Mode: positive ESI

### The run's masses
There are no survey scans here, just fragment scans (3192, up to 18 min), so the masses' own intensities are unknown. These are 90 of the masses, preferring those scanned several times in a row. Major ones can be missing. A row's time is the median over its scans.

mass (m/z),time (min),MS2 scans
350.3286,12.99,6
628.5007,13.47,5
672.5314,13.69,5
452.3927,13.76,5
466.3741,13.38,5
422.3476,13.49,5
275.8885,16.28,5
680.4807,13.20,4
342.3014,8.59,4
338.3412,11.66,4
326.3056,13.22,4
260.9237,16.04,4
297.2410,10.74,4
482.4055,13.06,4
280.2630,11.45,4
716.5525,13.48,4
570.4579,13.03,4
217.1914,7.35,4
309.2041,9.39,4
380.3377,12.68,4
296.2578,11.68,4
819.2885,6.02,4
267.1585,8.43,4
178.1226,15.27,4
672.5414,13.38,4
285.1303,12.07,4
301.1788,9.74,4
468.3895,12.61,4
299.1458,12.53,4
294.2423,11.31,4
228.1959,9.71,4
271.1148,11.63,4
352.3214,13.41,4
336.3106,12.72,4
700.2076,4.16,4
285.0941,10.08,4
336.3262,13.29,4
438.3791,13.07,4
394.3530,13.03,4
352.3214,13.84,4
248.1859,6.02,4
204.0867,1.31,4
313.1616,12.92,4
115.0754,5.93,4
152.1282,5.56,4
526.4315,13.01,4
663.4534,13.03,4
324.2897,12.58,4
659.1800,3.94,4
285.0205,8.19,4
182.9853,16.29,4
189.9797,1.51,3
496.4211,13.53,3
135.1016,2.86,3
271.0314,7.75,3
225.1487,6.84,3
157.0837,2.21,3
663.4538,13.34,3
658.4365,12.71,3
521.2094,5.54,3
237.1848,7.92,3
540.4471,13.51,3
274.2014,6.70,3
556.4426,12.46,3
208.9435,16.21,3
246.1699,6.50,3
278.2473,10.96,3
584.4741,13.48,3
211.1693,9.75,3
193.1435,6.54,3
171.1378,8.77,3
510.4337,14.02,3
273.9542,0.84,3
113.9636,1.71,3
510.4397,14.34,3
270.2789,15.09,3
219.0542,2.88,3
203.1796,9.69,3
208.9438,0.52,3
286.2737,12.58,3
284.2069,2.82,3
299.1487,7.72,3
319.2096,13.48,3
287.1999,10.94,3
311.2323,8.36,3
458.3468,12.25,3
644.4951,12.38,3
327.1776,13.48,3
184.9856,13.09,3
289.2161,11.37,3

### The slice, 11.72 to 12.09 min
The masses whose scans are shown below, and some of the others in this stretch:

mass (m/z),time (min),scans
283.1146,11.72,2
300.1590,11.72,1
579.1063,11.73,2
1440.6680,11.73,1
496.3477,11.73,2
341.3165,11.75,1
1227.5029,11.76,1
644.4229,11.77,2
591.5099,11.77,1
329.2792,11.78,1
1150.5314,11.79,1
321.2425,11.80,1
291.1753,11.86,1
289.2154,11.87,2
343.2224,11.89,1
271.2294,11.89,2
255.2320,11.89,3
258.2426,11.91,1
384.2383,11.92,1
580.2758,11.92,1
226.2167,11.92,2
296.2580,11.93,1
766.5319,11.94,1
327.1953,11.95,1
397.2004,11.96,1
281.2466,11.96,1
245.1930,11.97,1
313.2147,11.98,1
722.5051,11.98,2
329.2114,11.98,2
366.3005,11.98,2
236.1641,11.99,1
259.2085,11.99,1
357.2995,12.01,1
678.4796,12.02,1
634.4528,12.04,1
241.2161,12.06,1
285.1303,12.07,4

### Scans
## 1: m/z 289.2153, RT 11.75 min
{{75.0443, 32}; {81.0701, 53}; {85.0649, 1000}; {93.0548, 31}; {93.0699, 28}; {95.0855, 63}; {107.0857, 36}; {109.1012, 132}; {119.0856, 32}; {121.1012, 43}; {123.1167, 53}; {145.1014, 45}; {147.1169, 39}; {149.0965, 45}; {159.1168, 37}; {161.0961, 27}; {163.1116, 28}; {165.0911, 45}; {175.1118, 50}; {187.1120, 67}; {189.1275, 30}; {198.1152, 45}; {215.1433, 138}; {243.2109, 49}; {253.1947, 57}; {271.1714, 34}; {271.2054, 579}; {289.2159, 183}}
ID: Ion formula C19H29O2+; adduct and structure open. Confidence 1.00.
Peak assignments: 289.2159 precursor; 271.2054 C19H27O+ loss of H2O; 253.1947 C19H25+ loss of 2 H2O; 243.2109 C18H27+ loss of CH2O2; 215.1433 C15H19O+ loss of C4H10O; 187.1120 C13H15O+ loss of C6H14O; 175.1118 C12H15O+ loss of C7H14O; 165.0911 C10H13O2+ loss of C9H16; 149.0965 C10H13O+ loss of C9H16O; 145.1014 C11H13+ loss of C8H16O2; 123.1167 C9H15+ loss of C10H14O2; 121.1012 C9H13+ loss of C10H16O2; 109.1012 C8H13+ loss of C11H16O2; 95.0855 C7H11+ loss of C12H18O2; 85.0649 C5H9O+; 81.0701 C6H9+

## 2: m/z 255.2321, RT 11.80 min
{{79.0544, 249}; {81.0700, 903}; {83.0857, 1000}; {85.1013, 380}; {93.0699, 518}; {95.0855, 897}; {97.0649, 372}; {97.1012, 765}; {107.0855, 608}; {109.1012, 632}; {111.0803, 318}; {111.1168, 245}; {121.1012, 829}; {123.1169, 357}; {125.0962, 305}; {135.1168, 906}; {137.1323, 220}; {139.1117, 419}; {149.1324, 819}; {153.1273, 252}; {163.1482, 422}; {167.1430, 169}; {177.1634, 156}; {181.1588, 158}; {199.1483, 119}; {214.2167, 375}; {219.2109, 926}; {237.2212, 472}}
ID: Ion formula C16H31O2+; adduct and structure open. Confidence 1.00. Class: Fatty Acyls.
Peak assignments: 237.2212 C16H29O+ loss of H2O; 219.2109 C16H27+ loss of 2 H2O; 181.1588 C12H21O+ loss of C4H10O; 177.1634 C13H21+; 167.1430 C11H19O+ loss of C5H12O; 153.1273 C10H17O+ loss of C6H14O; 139.1117 C9H15O+ loss of C7H16O; 137.1323 C10H17+ loss of C6H14O2; 135.1168 C10H15+; 125.0962 C8H13O+ loss of C8H18O; 123.1169 C9H15+ loss of C7H16O2; 121.1012 C9H13+; 111.1168 C8H15+ loss of C8H16O2; 111.0803 C7H11O+ loss of C9H20O; 109.1012 C8H13+ loss of C8H18O2; 107.0855 C8H11+; 97.1012 C7H13+ loss of C9H18O2; 97.0649 C6H9O+ loss of C10H22O; 95.0855 C7H11+ loss of C9H20O2; 93.0699 C7H9+; 85.1013 C6H13+ loss of C10H18O2; 83.0857 C6H11+ loss of C10H20O2; 81.0700 C6H9+ loss of C10H22O2; 79.0544 C6H7+

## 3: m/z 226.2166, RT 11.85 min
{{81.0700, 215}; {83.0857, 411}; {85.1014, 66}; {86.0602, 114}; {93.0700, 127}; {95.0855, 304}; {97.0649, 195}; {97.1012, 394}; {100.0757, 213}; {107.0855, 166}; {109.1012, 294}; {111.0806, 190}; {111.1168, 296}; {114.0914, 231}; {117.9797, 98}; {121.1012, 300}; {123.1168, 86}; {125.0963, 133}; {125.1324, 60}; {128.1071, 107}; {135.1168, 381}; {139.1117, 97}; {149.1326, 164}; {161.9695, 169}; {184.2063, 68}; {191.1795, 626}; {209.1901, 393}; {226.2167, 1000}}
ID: Best ion formula, uncertain: C14H28NO+. Confidence 0.85.
Peak assignments: 226.2167 precursor; 209.1901 C14H25O+ loss of NH3; 191.1795 C14H23+ loss of H2O + NH3; 184.2063 C12H26N+ loss of C2H2O; 149.1326 C11H17+; 139.1117 C9H15O+ loss of C5H13N; 128.1071 C7H14NO+ loss of C7H14; 125.1324 C9H17+ loss of C5H11NO; 125.0963 C8H13O+ loss of C6H15N; 123.1168 C9H15+ loss of C5H13NO; 121.1012 C9H13+; 114.0914 C6H12NO+ loss of C8H16; 111.1168 C8H15+ loss of C6H13NO; 111.0806 C7H11O+ loss of C7H17N; 109.1012 C8H13+ loss of C6H15NO; 107.0855 C8H11+; 100.0757 C5H10NO+ loss of C9H18; 97.1012 C7H13+ loss of C7H15NO; 97.0649 C6H9O+ loss of C8H19N; 95.0855 C7H11+ loss of C7H17NO; 93.0700 C7H9+; 86.0602 C4H8NO+ loss of C10H20; 85.1014 C6H13+ loss of C8H15NO; 83.0857 C6H11+ loss of C8H17NO; 81.0700 C6H9+ loss of C8H19NO

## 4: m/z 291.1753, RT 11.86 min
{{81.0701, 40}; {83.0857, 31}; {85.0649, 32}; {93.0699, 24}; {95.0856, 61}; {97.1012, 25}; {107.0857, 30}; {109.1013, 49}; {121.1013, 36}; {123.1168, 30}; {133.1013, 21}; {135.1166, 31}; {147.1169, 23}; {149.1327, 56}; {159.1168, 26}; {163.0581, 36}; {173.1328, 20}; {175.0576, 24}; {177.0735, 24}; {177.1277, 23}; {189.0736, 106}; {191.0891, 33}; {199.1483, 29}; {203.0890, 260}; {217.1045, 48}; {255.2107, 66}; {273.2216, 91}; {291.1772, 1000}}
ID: Fragments with one fitting formula: 173.1328 C13H17+, 159.1168 C12H15+, 147.1169 C11H15+, 133.1013 C10H13+, 123.1168 C9H15+, 121.1013 C9H13+, 109.1013 C8H13+, 107.0857 C8H11+, 97.1012 C7H13+, 95.0856 C7H11+, 93.0699 C7H9+, 85.0649 C5H9O+, 83.0857 C6H11+, 81.0701 C6H9+.

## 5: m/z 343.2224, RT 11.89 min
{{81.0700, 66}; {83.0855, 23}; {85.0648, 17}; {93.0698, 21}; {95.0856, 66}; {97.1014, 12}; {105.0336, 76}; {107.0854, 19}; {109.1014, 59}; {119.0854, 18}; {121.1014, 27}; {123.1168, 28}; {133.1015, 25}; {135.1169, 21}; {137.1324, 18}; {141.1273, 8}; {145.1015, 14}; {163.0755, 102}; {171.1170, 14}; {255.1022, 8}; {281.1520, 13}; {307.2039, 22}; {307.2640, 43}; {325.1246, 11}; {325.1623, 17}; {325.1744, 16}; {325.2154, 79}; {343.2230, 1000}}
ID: Fragments with one fitting formula: 171.1170 C13H15+, 145.1015 C11H13+, 137.1324 C10H17+, 135.1169 C10H15+, 133.1015 C10H13+, 123.1168 C9H15+, 121.1014 C9H13+, 119.0854 C9H11+, 109.1014 C8H13+, 107.0854 C8H11+, 97.1014 C7H13+, 95.0856 C7H11+, 93.0698 C7H9+, 83.0855 C6H11+, 81.0700 C6H9+. Candidate ion formulas, none certain: C20H32NaO3+, score 0.08. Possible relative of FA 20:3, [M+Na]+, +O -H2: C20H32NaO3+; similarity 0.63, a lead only.

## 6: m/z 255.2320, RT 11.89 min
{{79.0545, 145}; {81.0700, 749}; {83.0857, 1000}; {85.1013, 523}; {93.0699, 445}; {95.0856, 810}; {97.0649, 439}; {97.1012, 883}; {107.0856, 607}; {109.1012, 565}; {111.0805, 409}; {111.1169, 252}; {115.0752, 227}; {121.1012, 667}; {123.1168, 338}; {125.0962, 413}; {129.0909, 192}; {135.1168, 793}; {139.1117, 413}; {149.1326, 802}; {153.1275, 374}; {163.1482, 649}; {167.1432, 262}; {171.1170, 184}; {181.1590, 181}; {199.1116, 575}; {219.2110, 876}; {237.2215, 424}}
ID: Ion formula C16H31O2+; adduct and structure open. Confidence 1.00. Class: Fatty Acyls.
Peak assignments: 237.2215 C16H29O+ loss of H2O; 219.2110 C16H27+ loss of 2 H2O; 181.1590 C12H21O+ loss of C4H10O; 167.1432 C11H19O+ loss of C5H12O; 153.1275 C10H17O+ loss of C6H14O; 139.1117 C9H15O+ loss of C7H16O; 135.1168 C10H15+; 129.0909 C7H13O2+ loss of C9H18; 125.0962 C8H13O+ loss of C8H18O; 123.1168 C9H15+ loss of C7H16O2; 121.1012 C9H13+; 115.0752 C6H11O2+ loss of C10H20; 111.1169 C8H15+ loss of C8H16O2; 111.0805 C7H11O+ loss of C9H20O; 109.1012 C8H13+ loss of C8H18O2; 107.0856 C8H11+; 97.1012 C7H13+ loss of C9H18O2; 97.0649 C6H9O+ loss of C10H22O; 95.0856 C7H11+ loss of C9H20O2; 93.0699 C7H9+; 85.1013 C6H13+ loss of C10H18O2; 83.0857 C6H11+ loss of C10H20O2; 81.0700 C6H9+ loss of C10H22O2; 79.0545 C6H7+

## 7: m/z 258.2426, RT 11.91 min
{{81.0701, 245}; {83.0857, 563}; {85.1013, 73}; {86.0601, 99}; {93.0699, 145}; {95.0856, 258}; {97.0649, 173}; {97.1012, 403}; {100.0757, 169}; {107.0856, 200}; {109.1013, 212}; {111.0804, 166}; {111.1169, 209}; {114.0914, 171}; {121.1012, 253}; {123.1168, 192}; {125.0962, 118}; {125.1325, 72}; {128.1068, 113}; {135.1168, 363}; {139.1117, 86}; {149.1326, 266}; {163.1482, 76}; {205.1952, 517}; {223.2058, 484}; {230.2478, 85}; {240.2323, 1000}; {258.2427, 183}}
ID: Ion formula C15H32NO2+; adduct and structure open. Confidence 1.00.
Peak assignments: 258.2427 precursor; 240.2323 C15H30NO+ loss of H2O; 230.2478 C14H32NO+ loss of CO; 223.2058 C15H27O+ loss of H2O + NH3; 205.1952 C15H25+ loss of 2 H2O + NH3; 163.1482 C12H19+; 139.1117 C9H15O+; 135.1168 C10H15+; 128.1068 C7H14NO+ loss of C8H18O; 125.1325 C9H17+ loss of C6H15NO2; 125.0962 C8H13O+; 123.1168 C9H15+; 121.1012 C9H13+; 114.0914 C6H12NO+ loss of C9H20O; 111.1169 C8H15+ loss of C7H17NO2; 111.0804 C7H11O+; 109.1013 C8H13+; 107.0856 C8H11+; 100.0757 C5H10NO+ loss of C10H22O; 97.1012 C7H13+ loss of C8H19NO2; 97.0649 C6H9O+; 95.0856 C7H11+; 93.0699 C7H9+; 86.0601 C4H8NO+ loss of C11H24O; 85.1013 C6H13+ loss of C9H19NO2; 83.0857 C6H11+ loss of C9H21NO2; 81.0701 C6H9+

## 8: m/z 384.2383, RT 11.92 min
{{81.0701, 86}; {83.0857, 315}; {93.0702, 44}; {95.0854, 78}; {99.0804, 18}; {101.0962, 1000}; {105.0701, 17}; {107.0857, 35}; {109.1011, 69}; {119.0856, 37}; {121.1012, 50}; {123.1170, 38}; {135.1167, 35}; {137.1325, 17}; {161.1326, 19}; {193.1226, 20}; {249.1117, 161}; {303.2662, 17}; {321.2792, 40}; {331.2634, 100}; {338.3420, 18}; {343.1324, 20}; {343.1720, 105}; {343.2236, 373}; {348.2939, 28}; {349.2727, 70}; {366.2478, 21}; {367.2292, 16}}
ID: Tentatively Bis(2-butoxyethyl) phthalate, CCCCOCCOC(=O)c1ccccc1C(=O)OCCOCCCC (C20H30O6, [M+NH4]+). Confidence 0.69. Class: Benzene and substituted derivatives.
Structure candidates for C20H30O6 [M+NH4]+, most likely first: Bis(2-butoxyethyl) phthalate, CCCCOCCOC(=O)c1ccccc1C(=O)OCCOCCCC: 69%; bis(2-butoxyethyl) benzene-1,4-dicarboxylate, CCCCOCCOC(=O)c1ccc(C(=O)OCCOCCCC)cc1: 4%; other: 27%
Peak assignments: 121.1012 C9H13+; 109.1011 C8H13+; 101.0962 C6H13O+; 95.0854 C7H11+; 93.0702 C7H9+; 83.0857 C6H11+; 81.0701 C6H9+

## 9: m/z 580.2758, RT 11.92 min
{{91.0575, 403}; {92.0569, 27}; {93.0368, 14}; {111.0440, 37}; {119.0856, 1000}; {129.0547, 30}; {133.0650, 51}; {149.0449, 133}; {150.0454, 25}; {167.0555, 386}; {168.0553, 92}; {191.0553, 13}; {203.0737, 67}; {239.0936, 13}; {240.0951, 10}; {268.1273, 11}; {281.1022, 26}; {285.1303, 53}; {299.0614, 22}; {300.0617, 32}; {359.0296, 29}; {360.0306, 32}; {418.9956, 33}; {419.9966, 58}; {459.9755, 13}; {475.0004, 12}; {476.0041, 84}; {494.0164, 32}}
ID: Fragments with one fitting formula: 168.0553 C10H6N3+, 119.0856 C9H11+.

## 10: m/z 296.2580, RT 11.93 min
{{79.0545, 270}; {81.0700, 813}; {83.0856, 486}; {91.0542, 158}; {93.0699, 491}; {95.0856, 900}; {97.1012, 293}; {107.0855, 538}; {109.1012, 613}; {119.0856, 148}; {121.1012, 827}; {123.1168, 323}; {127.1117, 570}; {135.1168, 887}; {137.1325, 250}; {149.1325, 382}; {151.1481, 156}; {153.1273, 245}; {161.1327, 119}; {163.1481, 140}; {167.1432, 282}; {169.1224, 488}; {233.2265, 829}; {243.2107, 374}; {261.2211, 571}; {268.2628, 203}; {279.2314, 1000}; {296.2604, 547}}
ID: Ion formula C18H34NO2+; adduct and structure open. Confidence 1.00.
Peak assignments: 296.2604 precursor; 279.2314 C18H31O2+ loss of NH3; 268.2628 C17H34NO+ loss of CO; 261.2211 C18H29O+ loss of H2O + NH3; 243.2107 C18H27+ loss of 2 H2O + NH3; 233.2265 C17H29+ loss of CH5NO2; 169.1224 C10H17O2+ loss of C8H17N; 167.1432 C11H19O+ loss of C7H15NO; 163.1481 C12H19+ loss of C6H15NO2; 161.1327 C12H17+; 153.1273 C10H17O+ loss of C8H17NO; 151.1481 C11H19+ loss of C7H15NO2; 149.1325 C11H17+ loss of C7H17NO2; 137.1325 C10H17+ loss of C8H17NO2; 135.1168 C10H15+ loss of C8H19NO2; 127.1117 C8H15O+ loss of C10H19NO; 123.1168 C9H15+ loss of C9H19NO2; 121.1012 C9H13+ loss of C9H21NO2; 119.0856 C9H11+; 109.1012 C8H13+ loss of C10H21NO2; 107.0855 C8H11+ loss of C10H23NO2; 97.1012 C7H13+ loss of C11H21NO2; 95.0856 C7H11+; 93.0699 C7H9+; 91.0542 C7H7+; 83.0856 C6H11+; 81.0700 C6H9+; 79.0545 C6H7+

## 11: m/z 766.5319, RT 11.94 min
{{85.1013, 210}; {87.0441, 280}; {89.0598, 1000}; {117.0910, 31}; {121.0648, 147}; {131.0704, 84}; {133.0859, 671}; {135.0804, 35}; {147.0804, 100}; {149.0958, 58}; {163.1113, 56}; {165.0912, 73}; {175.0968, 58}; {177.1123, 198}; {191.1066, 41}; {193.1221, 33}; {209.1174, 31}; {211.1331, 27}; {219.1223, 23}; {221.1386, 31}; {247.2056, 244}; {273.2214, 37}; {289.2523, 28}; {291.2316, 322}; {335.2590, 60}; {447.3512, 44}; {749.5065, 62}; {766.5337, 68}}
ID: Tentatively CCCCCCCCCc1ccc(OCCOCCOCCOCCOCCOCCOCCOCCOCCOCCOCCOCCO)cc1 or a related isomer (C39H72O13, [M+NH4]+). Confidence 0.52.
Structure candidates for C39H72O13 [M+NH4]+, most likely first: CCCCCCCCCc1ccc(OCCOCCOCCOCCOCCOCCOCCOCCOCCOCCOCCOCCO)cc1: 33%; CCCCCCC(C)(C)c1ccc(OCCOCCOCCOCCOCCOCCOCCOCCOCCOCCOCCOCCO)cc1: 4%; other: 63%
Peak assignments: 766.5337 precursor; 749.5065 C39H73O13+ loss of NH3; 335.2590 C21H35O3+; 291.2316 C19H31O2+; 247.2056 C17H27O+; 191.1066 C12H15O2+; 177.1123 C8H17O4+; 175.0968 C8H15O4+; 165.0912 C10H13O2+; 163.1113 C11H15O+; 149.0958 C10H13O+; 147.0804 C10H11O+; 133.0859 C6H13O3+; 131.0704 C6H11O3+; 121.0648 C8H9O+; 89.0598 C4H9O2+; 87.0441 C4H7O2+; 85.1013 C6H13+

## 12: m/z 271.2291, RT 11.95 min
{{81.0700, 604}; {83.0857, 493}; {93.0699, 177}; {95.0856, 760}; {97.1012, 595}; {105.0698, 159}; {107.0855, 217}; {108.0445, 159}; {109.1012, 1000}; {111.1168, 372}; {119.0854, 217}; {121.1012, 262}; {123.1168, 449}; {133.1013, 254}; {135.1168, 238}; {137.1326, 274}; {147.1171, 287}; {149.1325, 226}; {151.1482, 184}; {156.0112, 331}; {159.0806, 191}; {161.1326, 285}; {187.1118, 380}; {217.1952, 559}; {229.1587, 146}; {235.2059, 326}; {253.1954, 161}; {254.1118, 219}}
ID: Unassigned.

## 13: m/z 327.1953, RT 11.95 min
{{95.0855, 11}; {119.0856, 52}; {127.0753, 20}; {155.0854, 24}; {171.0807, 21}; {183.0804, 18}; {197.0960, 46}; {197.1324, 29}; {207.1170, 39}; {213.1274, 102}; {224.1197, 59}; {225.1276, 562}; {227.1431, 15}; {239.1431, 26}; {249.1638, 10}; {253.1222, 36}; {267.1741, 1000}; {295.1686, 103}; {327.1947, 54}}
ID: Ion formula C21H27O3+; adduct and structure open. Confidence 1.00. Class: Prenol lipids.
Peak assignments: 327.1947 precursor; 295.1686 C20H23O2+ loss of CH4O; 267.1741 C19H23O+ loss of C2H4O2; 225.1276 C16H17O+ loss of C5H10O2; 213.1274 C15H17O+ loss of C6H10O2; 197.0960 C14H13O+ loss of C7H14O2; 119.0856 C9H11+

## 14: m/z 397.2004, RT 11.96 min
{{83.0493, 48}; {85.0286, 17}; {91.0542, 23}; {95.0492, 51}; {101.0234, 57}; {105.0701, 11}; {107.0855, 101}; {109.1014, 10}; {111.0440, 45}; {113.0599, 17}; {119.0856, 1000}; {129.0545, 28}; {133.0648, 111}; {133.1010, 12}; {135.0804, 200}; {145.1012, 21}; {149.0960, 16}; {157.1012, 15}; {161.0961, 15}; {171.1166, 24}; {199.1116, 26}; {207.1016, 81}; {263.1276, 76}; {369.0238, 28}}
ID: C24H29O5+; most likely C24H28O5 as [M+H]+. No structure assigned. Confidence 0.76.
Peak assignments: 263.1276 C15H19O4+ loss of C9H10O; 207.1016 C12H15O3+ loss of C12H14O2; 135.0804 C9H11O+; 133.0648 C9H9O+; 119.0856 C9H11+; 111.0440 C6H7O2+; 107.0855 C8H11+; 101.0234 C4H5O3+; 95.0492 C6H7O+; 83.0493 C5H7O+

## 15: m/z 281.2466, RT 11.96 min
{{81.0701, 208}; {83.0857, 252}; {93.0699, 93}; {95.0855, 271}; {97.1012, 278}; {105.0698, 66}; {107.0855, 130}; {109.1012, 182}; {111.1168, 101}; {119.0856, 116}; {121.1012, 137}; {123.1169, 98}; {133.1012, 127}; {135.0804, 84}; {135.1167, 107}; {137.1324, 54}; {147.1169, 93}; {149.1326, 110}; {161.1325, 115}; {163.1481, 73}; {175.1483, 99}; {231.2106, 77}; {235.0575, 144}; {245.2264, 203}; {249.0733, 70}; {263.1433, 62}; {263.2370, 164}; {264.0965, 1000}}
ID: Ion formula C18H33O2+; adduct and structure open. Confidence 1.00. Class: Fatty Acyls.
Peak assignments: 263.2370 C18H31O+ loss of H2O; 245.2264 C18H29+ loss of 2 H2O; 231.2106 C17H27+; 163.1481 C12H19+ loss of C6H14O2; 149.1326 C11H17+ loss of C7H16O2; 147.1169 C11H15+; 137.1324 C10H17+ loss of C8H16O2; 135.1167 C10H15+ loss of C8H18O2; 135.0804 C9H11O+; 133.1012 C10H13+; 123.1169 C9H15+ loss of C9H18O2; 121.1012 C9H13+ loss of C9H20O2; 119.0856 C9H11+; 111.1168 C8H15+ loss of C10H18O2; 109.1012 C8H13+ loss of C10H20O2; 107.0855 C8H11+ loss of C10H22O2; 105.0698 C8H9+; 97.1012 C7H13+ loss of C11H20O2; 95.0855 C7H11+ loss of C11H22O2; 93.0699 C7H9+ loss of C11H24O2; 83.0857 C6H11+ loss of C12H22O2; 81.0701 C6H9+

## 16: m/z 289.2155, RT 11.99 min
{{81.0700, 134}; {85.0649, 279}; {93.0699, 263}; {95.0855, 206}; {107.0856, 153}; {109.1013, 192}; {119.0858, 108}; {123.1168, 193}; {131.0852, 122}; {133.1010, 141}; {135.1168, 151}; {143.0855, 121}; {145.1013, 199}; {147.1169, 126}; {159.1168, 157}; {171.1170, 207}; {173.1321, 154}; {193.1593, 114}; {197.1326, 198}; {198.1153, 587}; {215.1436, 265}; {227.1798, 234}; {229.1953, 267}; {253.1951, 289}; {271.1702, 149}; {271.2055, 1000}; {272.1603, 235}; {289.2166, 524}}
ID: Ion formula C19H29O2+; adduct and structure open. Confidence 1.00.
Peak assignments: 289.2166 precursor; 271.2055 C19H27O+ loss of H2O; 253.1951 C19H25+ loss of 2 H2O; 229.1953 C17H25+ loss of C2H4O2; 227.1798 C17H23+ loss of C2H6O2; 215.1436 C15H19O+ loss of C4H10O; 193.1593 C13H21O+ loss of C6H8O; 173.1321 C13H17+ loss of C6H12O2; 171.1170 C13H15+ loss of C6H14O2; 159.1168 C12H15+ loss of C7H14O2; 147.1169 C11H15+ loss of C8H14O2; 145.1013 C11H13+ loss of C8H16O2; 143.0855 C11H11+ loss of C8H18O2; 135.1168 C10H15+ loss of C9H14O2; 133.1010 C10H13+ loss of C9H16O2; 131.0852 C10H11+ loss of C9H18O2; 123.1168 C9H15+ loss of C10H14O2; 119.0858 C9H11+ loss of C10H18O2; 109.1013 C8H13+ loss of C11H16O2; 107.0856 C8H11+ loss of C11H18O2; 95.0855 C7H11+ loss of C12H18O2; 93.0699 C7H9+ loss of C12H20O2; 85.0649 C5H9O+; 81.0700 C6H9+

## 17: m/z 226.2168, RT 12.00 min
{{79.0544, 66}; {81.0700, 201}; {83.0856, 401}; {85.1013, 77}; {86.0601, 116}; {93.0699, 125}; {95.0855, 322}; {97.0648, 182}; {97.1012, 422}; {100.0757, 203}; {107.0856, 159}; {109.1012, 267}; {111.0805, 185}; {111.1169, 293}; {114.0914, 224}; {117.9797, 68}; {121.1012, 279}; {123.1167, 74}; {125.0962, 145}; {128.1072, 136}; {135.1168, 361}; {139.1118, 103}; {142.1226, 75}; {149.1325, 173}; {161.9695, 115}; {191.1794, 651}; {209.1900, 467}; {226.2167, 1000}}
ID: Best ion formula, uncertain: C14H28NO+. Confidence 0.85.
Peak assignments: 226.2167 precursor; 209.1900 C14H25O+ loss of NH3; 191.1794 C14H23+ loss of H2O + NH3; 149.1325 C11H17+; 142.1226 C8H16NO+ loss of C6H12; 139.1118 C9H15O+ loss of C5H13N; 128.1072 C7H14NO+ loss of C7H14; 125.0962 C8H13O+ loss of C6H15N; 123.1167 C9H15+ loss of C5H13NO; 121.1012 C9H13+; 114.0914 C6H12NO+ loss of C8H16; 111.1169 C8H15+ loss of C6H13NO; 111.0805 C7H11O+ loss of C7H17N; 109.1012 C8H13+ loss of C6H15NO; 107.0856 C8H11+; 100.0757 C5H10NO+ loss of C9H18; 97.1012 C7H13+ loss of C7H15NO; 97.0648 C6H9O+ loss of C8H19N; 95.0855 C7H11+ loss of C7H17NO; 93.0699 C7H9+; 86.0601 C4H8NO+ loss of C10H20; 85.1013 C6H13+ loss of C8H15NO; 83.0856 C6H11+ loss of C8H17NO; 81.0700 C6H9+ loss of C8H19NO; 79.0544 C6H7+

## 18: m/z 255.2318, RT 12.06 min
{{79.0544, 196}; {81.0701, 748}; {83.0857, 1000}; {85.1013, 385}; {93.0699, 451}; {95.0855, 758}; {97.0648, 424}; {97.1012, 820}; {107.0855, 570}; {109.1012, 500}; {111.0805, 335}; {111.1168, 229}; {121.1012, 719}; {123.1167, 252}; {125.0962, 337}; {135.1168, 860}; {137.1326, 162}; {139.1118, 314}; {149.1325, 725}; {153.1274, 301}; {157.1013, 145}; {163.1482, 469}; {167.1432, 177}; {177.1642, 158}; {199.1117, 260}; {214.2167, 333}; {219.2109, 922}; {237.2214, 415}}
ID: Ion formula C16H31O2+; adduct and structure open. Confidence 1.00. Class: Fatty Acyls.
Peak assignments: 237.2214 C16H29O+ loss of H2O; 219.2109 C16H27+ loss of 2 H2O; 177.1642 C13H21+; 167.1432 C11H19O+ loss of C5H12O; 153.1274 C10H17O+ loss of C6H14O; 139.1118 C9H15O+ loss of C7H16O; 137.1326 C10H17+ loss of C6H14O2; 135.1168 C10H15+; 125.0962 C8H13O+ loss of C8H18O; 123.1167 C9H15+ loss of C7H16O2; 121.1012 C9H13+; 111.1168 C8H15+ loss of C8H16O2; 111.0805 C7H11O+ loss of C9H20O; 109.1012 C8H13+ loss of C8H18O2; 107.0855 C8H11+; 97.1012 C7H13+ loss of C9H18O2; 97.0648 C6H9O+ loss of C10H22O; 95.0855 C7H11+ loss of C9H20O2; 93.0699 C7H9+; 85.1013 C6H13+ loss of C10H18O2; 83.0857 C6H11+ loss of C10H20O2; 81.0701 C6H9+ loss of C10H22O2; 79.0544 C6H7+

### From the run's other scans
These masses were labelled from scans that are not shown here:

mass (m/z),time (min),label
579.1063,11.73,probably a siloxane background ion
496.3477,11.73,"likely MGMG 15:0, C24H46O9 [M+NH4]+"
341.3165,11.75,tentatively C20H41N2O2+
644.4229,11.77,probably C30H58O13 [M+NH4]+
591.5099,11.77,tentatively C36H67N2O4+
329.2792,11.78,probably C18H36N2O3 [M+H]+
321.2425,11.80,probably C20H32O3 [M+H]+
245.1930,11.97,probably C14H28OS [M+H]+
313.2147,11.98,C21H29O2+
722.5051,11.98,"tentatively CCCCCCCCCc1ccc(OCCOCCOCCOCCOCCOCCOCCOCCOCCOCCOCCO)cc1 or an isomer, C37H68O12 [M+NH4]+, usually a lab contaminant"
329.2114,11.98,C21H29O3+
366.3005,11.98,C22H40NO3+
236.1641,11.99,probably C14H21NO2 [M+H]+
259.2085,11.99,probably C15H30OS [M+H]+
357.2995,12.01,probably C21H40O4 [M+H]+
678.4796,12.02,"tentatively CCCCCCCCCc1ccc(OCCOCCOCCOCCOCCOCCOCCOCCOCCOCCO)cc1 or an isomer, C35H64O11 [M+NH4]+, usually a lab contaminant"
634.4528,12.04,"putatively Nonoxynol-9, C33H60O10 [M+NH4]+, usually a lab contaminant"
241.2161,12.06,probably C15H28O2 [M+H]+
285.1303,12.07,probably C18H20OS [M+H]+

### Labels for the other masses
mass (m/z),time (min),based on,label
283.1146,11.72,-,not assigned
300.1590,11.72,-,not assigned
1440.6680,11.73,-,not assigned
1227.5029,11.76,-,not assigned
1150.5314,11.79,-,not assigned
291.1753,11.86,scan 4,not assigned
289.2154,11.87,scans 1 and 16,C19H29O2+
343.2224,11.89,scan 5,not assigned
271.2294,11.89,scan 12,not assigned
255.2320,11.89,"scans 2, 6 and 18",C16H31O2+
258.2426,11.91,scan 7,C15H32NO2+
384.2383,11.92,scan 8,"tentatively Bis(2-butoxyethyl) phthalate, C20H30O6 [M+NH4]+, usually a lab contaminant"
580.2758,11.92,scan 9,not assigned
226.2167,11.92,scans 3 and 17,tentatively C14H28NO+
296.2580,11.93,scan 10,C18H34NO2+
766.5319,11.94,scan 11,"tentatively CCCCCCCCCc1ccc(OCCOCCOCCOCCOCCOCCOCCOCCOCCOCCOCCOCCO)cc1 or an isomer, C39H72O13 [M+NH4]+, usually a lab contaminant"
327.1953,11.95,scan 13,C21H27O3+
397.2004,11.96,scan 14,probably C24H28O5 [M+H]+
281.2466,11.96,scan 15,C18H33O2+